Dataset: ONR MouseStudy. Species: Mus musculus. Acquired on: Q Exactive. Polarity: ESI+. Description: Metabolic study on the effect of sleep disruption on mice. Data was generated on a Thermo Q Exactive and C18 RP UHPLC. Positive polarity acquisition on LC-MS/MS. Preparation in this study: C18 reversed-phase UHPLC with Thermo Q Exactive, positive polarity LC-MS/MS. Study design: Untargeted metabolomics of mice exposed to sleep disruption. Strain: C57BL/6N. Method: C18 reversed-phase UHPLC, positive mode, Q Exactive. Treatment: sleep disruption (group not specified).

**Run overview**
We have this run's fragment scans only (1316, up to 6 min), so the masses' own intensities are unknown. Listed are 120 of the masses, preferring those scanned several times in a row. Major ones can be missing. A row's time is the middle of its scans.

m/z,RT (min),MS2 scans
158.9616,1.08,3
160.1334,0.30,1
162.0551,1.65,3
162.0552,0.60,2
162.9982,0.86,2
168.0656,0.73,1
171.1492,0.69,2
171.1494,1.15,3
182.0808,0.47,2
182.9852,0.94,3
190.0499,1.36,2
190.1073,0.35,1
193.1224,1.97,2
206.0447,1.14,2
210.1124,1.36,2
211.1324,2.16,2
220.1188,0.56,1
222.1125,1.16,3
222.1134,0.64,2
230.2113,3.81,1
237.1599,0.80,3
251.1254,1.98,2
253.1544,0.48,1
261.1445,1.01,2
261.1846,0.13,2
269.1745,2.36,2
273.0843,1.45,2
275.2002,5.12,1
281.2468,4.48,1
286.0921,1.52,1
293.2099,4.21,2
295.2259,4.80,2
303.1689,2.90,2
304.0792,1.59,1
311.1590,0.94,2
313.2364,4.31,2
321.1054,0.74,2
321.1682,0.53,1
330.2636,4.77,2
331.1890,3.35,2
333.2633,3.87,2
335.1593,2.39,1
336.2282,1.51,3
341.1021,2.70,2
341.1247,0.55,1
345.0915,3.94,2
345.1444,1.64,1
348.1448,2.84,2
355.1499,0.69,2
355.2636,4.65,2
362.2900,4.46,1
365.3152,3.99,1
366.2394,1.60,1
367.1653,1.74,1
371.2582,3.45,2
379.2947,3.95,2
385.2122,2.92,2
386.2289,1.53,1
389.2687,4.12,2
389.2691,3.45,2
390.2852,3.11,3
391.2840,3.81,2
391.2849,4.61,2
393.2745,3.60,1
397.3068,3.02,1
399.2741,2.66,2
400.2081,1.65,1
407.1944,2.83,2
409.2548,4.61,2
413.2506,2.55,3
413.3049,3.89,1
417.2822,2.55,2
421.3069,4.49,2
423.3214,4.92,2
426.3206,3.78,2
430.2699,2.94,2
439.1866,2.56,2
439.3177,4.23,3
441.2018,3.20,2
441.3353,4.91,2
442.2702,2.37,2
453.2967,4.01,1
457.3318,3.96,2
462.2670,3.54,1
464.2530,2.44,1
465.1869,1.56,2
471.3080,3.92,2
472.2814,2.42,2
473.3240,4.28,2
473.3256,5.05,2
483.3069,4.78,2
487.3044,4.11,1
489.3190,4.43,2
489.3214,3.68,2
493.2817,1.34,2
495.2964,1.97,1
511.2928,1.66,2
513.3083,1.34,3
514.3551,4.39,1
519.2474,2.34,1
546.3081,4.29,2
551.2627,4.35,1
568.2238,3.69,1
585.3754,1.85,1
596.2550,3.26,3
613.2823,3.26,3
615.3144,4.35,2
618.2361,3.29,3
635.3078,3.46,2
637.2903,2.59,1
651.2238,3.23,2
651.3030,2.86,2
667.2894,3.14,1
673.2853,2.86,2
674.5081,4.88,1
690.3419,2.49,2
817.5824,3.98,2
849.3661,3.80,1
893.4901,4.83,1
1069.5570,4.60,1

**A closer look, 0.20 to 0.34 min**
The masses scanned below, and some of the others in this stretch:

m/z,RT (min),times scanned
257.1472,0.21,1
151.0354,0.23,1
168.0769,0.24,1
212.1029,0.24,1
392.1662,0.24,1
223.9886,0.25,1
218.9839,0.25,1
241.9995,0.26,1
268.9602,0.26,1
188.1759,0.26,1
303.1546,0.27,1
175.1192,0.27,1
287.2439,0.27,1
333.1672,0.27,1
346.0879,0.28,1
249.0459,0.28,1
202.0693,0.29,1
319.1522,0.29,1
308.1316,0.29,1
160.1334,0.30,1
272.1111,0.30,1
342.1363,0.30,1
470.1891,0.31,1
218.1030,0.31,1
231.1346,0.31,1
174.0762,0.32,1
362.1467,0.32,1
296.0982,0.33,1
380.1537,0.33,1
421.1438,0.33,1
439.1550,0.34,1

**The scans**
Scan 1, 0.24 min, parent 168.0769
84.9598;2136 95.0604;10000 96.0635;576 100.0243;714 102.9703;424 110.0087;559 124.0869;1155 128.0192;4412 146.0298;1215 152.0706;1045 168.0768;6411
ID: Likely Spinacine, O=C(O)C1Cc2[nH]cnc2CN1 (C7H9N3O2, [M+H]+). Estimated probability 0.83. Likely class: Carboxylic acids and derivatives.
Candidates for C7H9N3O2 [M+H]+, with the chance of each: Spinacine, O=C(O)C1Cc2[nH]cnc2CN1, p=0.83; something else, p=0.17
Annotated peaks: 95.0604: C5H7N2+; 124.0869: C6H10N3+; 168.0768: precursor

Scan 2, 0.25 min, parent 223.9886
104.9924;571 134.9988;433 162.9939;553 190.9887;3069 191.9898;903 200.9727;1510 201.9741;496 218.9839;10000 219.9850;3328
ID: Reads as metal adduct ion. Estimated probability 0.58.

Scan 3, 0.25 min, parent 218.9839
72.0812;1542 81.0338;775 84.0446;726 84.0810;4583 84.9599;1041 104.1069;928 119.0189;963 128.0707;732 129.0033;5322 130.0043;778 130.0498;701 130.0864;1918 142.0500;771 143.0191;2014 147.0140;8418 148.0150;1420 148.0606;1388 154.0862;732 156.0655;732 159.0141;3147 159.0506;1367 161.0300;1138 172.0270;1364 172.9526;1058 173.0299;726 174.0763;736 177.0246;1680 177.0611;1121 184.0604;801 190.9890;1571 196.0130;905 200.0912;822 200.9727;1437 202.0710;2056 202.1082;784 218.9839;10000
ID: Ion formula probably C7H4N2NaO3S+. The call may need more than this one scan. Some main peaks are unassigned, so the spectrum may be mixed.

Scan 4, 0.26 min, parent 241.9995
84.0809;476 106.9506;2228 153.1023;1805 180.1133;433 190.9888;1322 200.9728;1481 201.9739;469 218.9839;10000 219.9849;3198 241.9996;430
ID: Reads as inorganic or metal-containing ion. A better scan would help confirm this. Estimated probability 0.78.

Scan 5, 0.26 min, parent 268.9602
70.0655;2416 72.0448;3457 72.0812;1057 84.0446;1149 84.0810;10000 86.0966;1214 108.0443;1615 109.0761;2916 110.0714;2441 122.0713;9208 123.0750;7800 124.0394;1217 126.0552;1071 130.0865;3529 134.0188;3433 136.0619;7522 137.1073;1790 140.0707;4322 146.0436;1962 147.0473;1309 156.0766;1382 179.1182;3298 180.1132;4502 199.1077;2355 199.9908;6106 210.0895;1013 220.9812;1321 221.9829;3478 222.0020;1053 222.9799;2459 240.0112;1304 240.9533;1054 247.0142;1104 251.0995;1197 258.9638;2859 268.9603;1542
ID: No annotation.

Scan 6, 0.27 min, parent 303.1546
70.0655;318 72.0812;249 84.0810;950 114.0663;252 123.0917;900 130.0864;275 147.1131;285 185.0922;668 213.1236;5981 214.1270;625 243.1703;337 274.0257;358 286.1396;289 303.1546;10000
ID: Ion formula probably C13H23N2O6+. The call may need more than this one scan. Estimated probability 0.66.
Candidates for C13H22N2O6 [M+H]+, with the chance of each: Mycosporine glutaminol, COC1=C(NC(CO)CCC(N)=O)CC(O)(CO)CC1=O, p=0.39; Mycosporine-ornithine, COC1=C(NCCCC(N)C(=O)O)CC(O)(CO)CC1=O, p=0.04; something else, p=0.57
Annotated peaks: 70.0655: C4H8N+; 72.0812: C4H10N+; 84.0810: C5H10N+; 123.0917: C7H11N2+; 130.0864: C6H12NO2+; 147.1131: C6H15N2O2+; 185.0922: C8H13N2O3+; 213.1236: C10H17N2O3+; 303.1546: precursor

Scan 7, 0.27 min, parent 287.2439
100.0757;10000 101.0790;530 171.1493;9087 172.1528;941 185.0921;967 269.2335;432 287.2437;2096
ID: Likely N1,N12-Diacetylspermine, CC(=O)NCCCNCCCCNCCCNC(C)=O (C14H30N4O2, [M+H]+). Estimated probability 0.73. Likely class: Carboximidic acids and derivatives.
Candidates for C14H30N4O2 [M+H]+, with the chance of each: N1,N12-Diacetylspermine, CC(=O)NCCCNCCCCNCCCNC(C)=O, p=0.73; something else, p=0.27
Annotated peaks: 100.0757: C5H10NO+ (*CCCNC(C)=O); 171.1493: C9H19N2O+ (*CCCCNCCCNC(C)=O); 269.2335: C14H29N4O+; 287.2437: precursor

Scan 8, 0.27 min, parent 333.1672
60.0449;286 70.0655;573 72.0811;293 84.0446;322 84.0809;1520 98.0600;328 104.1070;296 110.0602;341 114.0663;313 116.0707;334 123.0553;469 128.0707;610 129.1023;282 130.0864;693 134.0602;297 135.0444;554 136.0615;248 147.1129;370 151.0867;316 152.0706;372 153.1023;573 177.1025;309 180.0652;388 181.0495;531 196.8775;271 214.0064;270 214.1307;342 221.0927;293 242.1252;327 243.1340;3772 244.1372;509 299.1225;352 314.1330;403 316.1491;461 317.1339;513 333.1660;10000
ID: Small ions: 151.0867 C8H11N2O+, 147.1129 C6H15N2O2+, 130.0864 C6H12NO2+, 129.1023 C6H13N2O+, 128.0707 C6H10NO2+, 116.0707 C5H10NO2+, 110.0602 C6H8NO+, 104.1070 C5H14NO+, 84.0809 C5H10N+, 84.0446 C4H6NO+, 72.0811 C4H10N+, 70.0655 C4H8N+, 60.0449 C2H6NO+. Often a marker: 84.0809 (lysine or pipecolate immonium), 70.0655 (proline immonium); isomers are possible.

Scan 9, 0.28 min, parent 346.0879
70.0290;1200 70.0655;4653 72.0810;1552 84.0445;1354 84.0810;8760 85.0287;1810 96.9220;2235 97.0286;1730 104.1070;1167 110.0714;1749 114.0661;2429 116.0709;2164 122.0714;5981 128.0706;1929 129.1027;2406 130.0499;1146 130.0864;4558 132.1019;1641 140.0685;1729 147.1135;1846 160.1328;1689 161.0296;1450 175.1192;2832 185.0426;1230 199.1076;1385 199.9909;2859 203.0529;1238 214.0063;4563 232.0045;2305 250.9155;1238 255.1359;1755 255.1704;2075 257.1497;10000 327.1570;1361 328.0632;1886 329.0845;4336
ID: Small ions: 130.0864 C6H12NO2+, 130.0499 C5H8NO3+, 129.1027 C6H13N2O+, 116.0709 C5H10NO2+, 114.0661 C4H8N3O+, 104.1070 C5H14NO+, 97.0286 C5H5O2+, 85.0287 C4H5O2+, 84.0810 C5H10N+, 84.0445 C4H6NO+, 72.0810 C4H10N+, 70.0655 C4H8N+, 70.0290 C3H4NO+. Often a marker: 84.0810 (lysine or pipecolate immonium), 70.0655 (proline immonium); isomers are possible.

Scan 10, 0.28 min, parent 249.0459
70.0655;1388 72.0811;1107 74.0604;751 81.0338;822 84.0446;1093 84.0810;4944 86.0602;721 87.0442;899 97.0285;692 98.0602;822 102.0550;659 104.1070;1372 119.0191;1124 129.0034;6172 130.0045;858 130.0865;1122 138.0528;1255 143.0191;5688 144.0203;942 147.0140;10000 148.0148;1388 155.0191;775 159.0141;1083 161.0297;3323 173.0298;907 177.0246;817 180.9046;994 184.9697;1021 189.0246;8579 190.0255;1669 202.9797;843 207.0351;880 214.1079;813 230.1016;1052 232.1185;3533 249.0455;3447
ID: Mass differences fit C2H4O2 to 189.0246.

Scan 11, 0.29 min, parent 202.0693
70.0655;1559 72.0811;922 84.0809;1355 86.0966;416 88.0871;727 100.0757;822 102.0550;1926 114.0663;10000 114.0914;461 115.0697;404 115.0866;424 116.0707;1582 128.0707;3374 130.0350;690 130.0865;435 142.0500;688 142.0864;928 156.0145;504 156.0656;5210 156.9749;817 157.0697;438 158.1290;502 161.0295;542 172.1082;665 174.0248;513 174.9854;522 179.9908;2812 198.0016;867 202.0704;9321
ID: C8H12NO5+; most likely C8H11NO5 as [M+H]+. No structure assigned. Estimated probability 0.74. Likely class: Carboxylic acids and derivatives.
Annotated peaks: 70.0655: C4H8N+; 72.0811: C4H10N+; 84.0809: C5H10N+; 86.0966: C5H12N+; 100.0757: C5H10NO+; 102.0550: C4H8NO2+; 114.0914: C6H12NO+; 116.0707: C5H10NO2+; 128.0707: C6H10NO2+; 130.0865: C6H12NO2+; 142.0500: C6H8NO3+; 156.0656: C7H10NO3+; 202.0704: precursor

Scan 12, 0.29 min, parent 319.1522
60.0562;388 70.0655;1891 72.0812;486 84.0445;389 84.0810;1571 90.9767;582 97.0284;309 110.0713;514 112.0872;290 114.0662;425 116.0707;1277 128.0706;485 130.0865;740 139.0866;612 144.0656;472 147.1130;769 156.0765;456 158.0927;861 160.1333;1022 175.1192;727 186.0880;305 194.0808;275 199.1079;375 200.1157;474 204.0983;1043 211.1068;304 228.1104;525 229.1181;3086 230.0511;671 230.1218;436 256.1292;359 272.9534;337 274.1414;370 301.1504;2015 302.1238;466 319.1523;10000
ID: Small ions: 160.1333 C8H18NO2+, 156.0765 C6H10N3O2+, 147.1130 C6H15N2O2+, 144.0656 C6H10NO3+, 130.0865 C6H12NO2+, 116.0707 C5H10NO2+, 84.0810 C5H10N+, 84.0445 C4H6NO+, 72.0812 C4H10N+, 70.0655 C4H8N+. Often a marker: 84.0810 (lysine or pipecolate immonium), 70.0655 (proline immonium); isomers are possible.

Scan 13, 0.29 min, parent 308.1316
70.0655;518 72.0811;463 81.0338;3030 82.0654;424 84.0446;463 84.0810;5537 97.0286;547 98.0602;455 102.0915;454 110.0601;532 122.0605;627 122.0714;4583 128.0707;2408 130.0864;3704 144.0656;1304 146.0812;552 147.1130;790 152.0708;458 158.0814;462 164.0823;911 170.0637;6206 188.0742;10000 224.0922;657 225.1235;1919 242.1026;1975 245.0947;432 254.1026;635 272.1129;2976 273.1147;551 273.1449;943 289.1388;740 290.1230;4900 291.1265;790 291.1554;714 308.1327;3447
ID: Small ions: 147.1130 C6H15N2O2+, 146.0812 C6H12NO3+, 144.0656 C6H10NO3+, 130.0864 C6H12NO2+, 128.0707 C6H10NO2+, 122.0605 C7H8NO+, 110.0601 C6H8NO+, 97.0286 C5H5O2+, 84.0810 C5H10N+, 81.0338 C5H5O+, 70.0655 C4H8N+. Often a marker: 84.0810 (lysine or pipecolate immonium); isomers are possible.

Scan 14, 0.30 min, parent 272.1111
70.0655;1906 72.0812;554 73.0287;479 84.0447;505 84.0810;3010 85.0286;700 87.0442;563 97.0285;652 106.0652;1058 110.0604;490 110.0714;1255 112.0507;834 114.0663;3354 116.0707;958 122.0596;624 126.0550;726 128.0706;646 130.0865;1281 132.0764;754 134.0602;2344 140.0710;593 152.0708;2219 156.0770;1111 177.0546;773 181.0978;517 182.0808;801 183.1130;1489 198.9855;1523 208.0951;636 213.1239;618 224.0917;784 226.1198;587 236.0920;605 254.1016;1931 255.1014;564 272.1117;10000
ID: Ion formula probably C10H19NNaO6+. Another ion of the same compound would help confirm this. Estimated probability 0.56.
Annotated peaks: 70.0655: C4H8N+; 72.0812: C4H10N+; 73.0287: C3H5O2+; 84.0447: C4H6NO+; 84.0810: C5H10N+; 85.0286: C4H5O2+; 87.0442: C4H7O2+; 97.0285: C5H5O2+; 106.0652: C7H8N+; 110.0604: C6H8NO+; 122.0596: C7H8NO+; 126.0550: C6H8NO2+; 128.0706: C6H10NO2+; 130.0865: C6H12NO2+; 134.0602: C8H8NO+; 140.0710: C7H10NO2+; 152.0708: C8H10NO2+; 177.0546: C10H9O3+; 182.0808: C9H12NO3+; 208.0951: C9H15NNaO3+; 272.1117: precursor

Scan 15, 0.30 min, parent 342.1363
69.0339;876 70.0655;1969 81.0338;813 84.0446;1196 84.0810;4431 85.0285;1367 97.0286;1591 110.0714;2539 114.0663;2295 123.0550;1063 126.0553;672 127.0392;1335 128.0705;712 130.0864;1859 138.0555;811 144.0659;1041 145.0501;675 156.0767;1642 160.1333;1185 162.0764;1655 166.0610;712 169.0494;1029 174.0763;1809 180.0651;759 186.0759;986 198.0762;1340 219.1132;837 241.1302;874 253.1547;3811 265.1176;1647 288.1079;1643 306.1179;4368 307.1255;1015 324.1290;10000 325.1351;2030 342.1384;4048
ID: Small ions: 160.1333 C8H18NO2+, 144.0659 C6H10NO3+, 138.0555 C7H8NO2+, 130.0864 C6H12NO2+, 127.0392 C6H7O3+, 126.0553 C6H8NO2+, 97.0286 C5H5O2+, 85.0285 C4H5O2+, 84.0810 C5H10N+, 84.0446 C4H6NO+, 81.0338 C5H5O+, 70.0655 C4H8N+, 69.0339 C4H5O+. Often a marker: 84.0810 (lysine or pipecolate immonium), 70.0655 (proline immonium); isomers are possible.

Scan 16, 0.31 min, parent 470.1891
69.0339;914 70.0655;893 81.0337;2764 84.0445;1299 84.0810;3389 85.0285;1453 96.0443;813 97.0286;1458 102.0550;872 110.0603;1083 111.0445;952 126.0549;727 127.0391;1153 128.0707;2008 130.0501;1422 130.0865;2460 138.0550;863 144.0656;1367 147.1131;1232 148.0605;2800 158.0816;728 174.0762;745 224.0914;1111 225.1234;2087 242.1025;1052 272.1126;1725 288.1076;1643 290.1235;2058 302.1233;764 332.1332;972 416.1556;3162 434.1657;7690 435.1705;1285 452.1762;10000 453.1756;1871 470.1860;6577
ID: Candidate ion formulas, none certain: C19H28N5O9+, score 0.10. Small ions: 158.0816 C7H12NO3+, 147.1131 C6H15N2O2+, 144.0656 C6H10NO3+, 138.0550 C7H8NO2+, 130.0865 C6H12NO2+, 130.0501 C5H8NO3+, 128.0707 C6H10NO2+, 127.0391 C6H7O3+, 111.0445 C6H7O2+, 110.0603 C6H8NO+, 102.0550 C4H8NO2+, 97.0286 C5H5O2+, 85.0285 C4H5O2+, 84.0810 C5H10N+, 84.0445 C4H6NO+, 81.0337 C5H5O+, 70.0655 C4H8N+, 69.0339 C4H5O+. Often a marker: 84.0810 (lysine or pipecolate immonium); isomers are possible.

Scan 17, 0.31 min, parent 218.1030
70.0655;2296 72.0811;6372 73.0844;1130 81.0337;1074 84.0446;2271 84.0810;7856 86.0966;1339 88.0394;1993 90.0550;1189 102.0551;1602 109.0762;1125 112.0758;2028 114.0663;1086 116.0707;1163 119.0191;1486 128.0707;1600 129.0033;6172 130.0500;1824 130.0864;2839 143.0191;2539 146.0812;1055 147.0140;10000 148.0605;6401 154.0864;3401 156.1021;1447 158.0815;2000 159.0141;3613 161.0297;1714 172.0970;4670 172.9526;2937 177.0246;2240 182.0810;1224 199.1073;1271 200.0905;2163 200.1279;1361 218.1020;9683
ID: C9H16NO5+; most likely C9H15NO5 as [M+H]+. No structure assigned. Estimated probability 0.97.
Annotated peaks: 70.0655: C4H8N+; 72.0811: C4H10N+; 81.0337: C5H5O+; 84.0446: C4H6NO+; 84.0810: C5H10N+; 86.0966: C5H12N+; 88.0394: C3H6NO2+; 90.0550: C3H8NO2+; 102.0551: C4H8NO2+; 112.0758: C6H10NO+; 116.0707: C5H10NO2+; 128.0707: C6H10NO2+; 130.0500: C5H8NO3+; 130.0864: C6H12NO2+; 146.0812: C6H12NO3+; 148.0605: C5H10NO4+; 154.0864: C8H12NO2+; 156.1021: C8H14NO2+; 158.0815: C7H12NO3+; 172.0970: C8H14NO3+; 182.0810: C9H12NO3+; 218.1020: precursor

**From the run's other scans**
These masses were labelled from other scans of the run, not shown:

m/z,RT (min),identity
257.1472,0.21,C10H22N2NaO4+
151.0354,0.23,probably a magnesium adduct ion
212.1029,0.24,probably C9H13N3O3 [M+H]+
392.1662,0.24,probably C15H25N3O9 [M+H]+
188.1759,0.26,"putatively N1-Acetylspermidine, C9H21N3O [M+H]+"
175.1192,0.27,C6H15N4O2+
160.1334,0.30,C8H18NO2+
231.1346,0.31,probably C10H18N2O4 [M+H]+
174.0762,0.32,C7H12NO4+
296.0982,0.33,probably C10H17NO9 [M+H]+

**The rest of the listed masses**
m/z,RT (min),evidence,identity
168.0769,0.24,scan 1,"likely Spinacine, C7H9N3O2 [M+H]+"
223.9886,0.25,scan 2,probably a metal adduct ion
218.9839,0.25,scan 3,tentatively C7H4N2NaO3S+ (the spectrum may be mixed)
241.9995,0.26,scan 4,probably an inorganic or metal-containing ion
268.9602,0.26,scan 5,unlabelled
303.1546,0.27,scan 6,tentatively C13H23N2O6+
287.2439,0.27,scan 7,"likely N1,N12-Diacetylspermine, C14H30N4O2 [M+H]+"
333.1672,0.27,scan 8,unlabelled
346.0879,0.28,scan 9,unlabelled
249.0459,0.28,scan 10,unlabelled
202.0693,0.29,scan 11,probably C8H11NO5 [M+H]+
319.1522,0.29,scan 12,unlabelled
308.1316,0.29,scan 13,unlabelled
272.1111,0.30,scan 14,tentatively C10H19NNaO6+
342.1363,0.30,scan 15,unlabelled
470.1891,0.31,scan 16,unlabelled
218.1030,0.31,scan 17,probably C9H15NO5 [M+H]+
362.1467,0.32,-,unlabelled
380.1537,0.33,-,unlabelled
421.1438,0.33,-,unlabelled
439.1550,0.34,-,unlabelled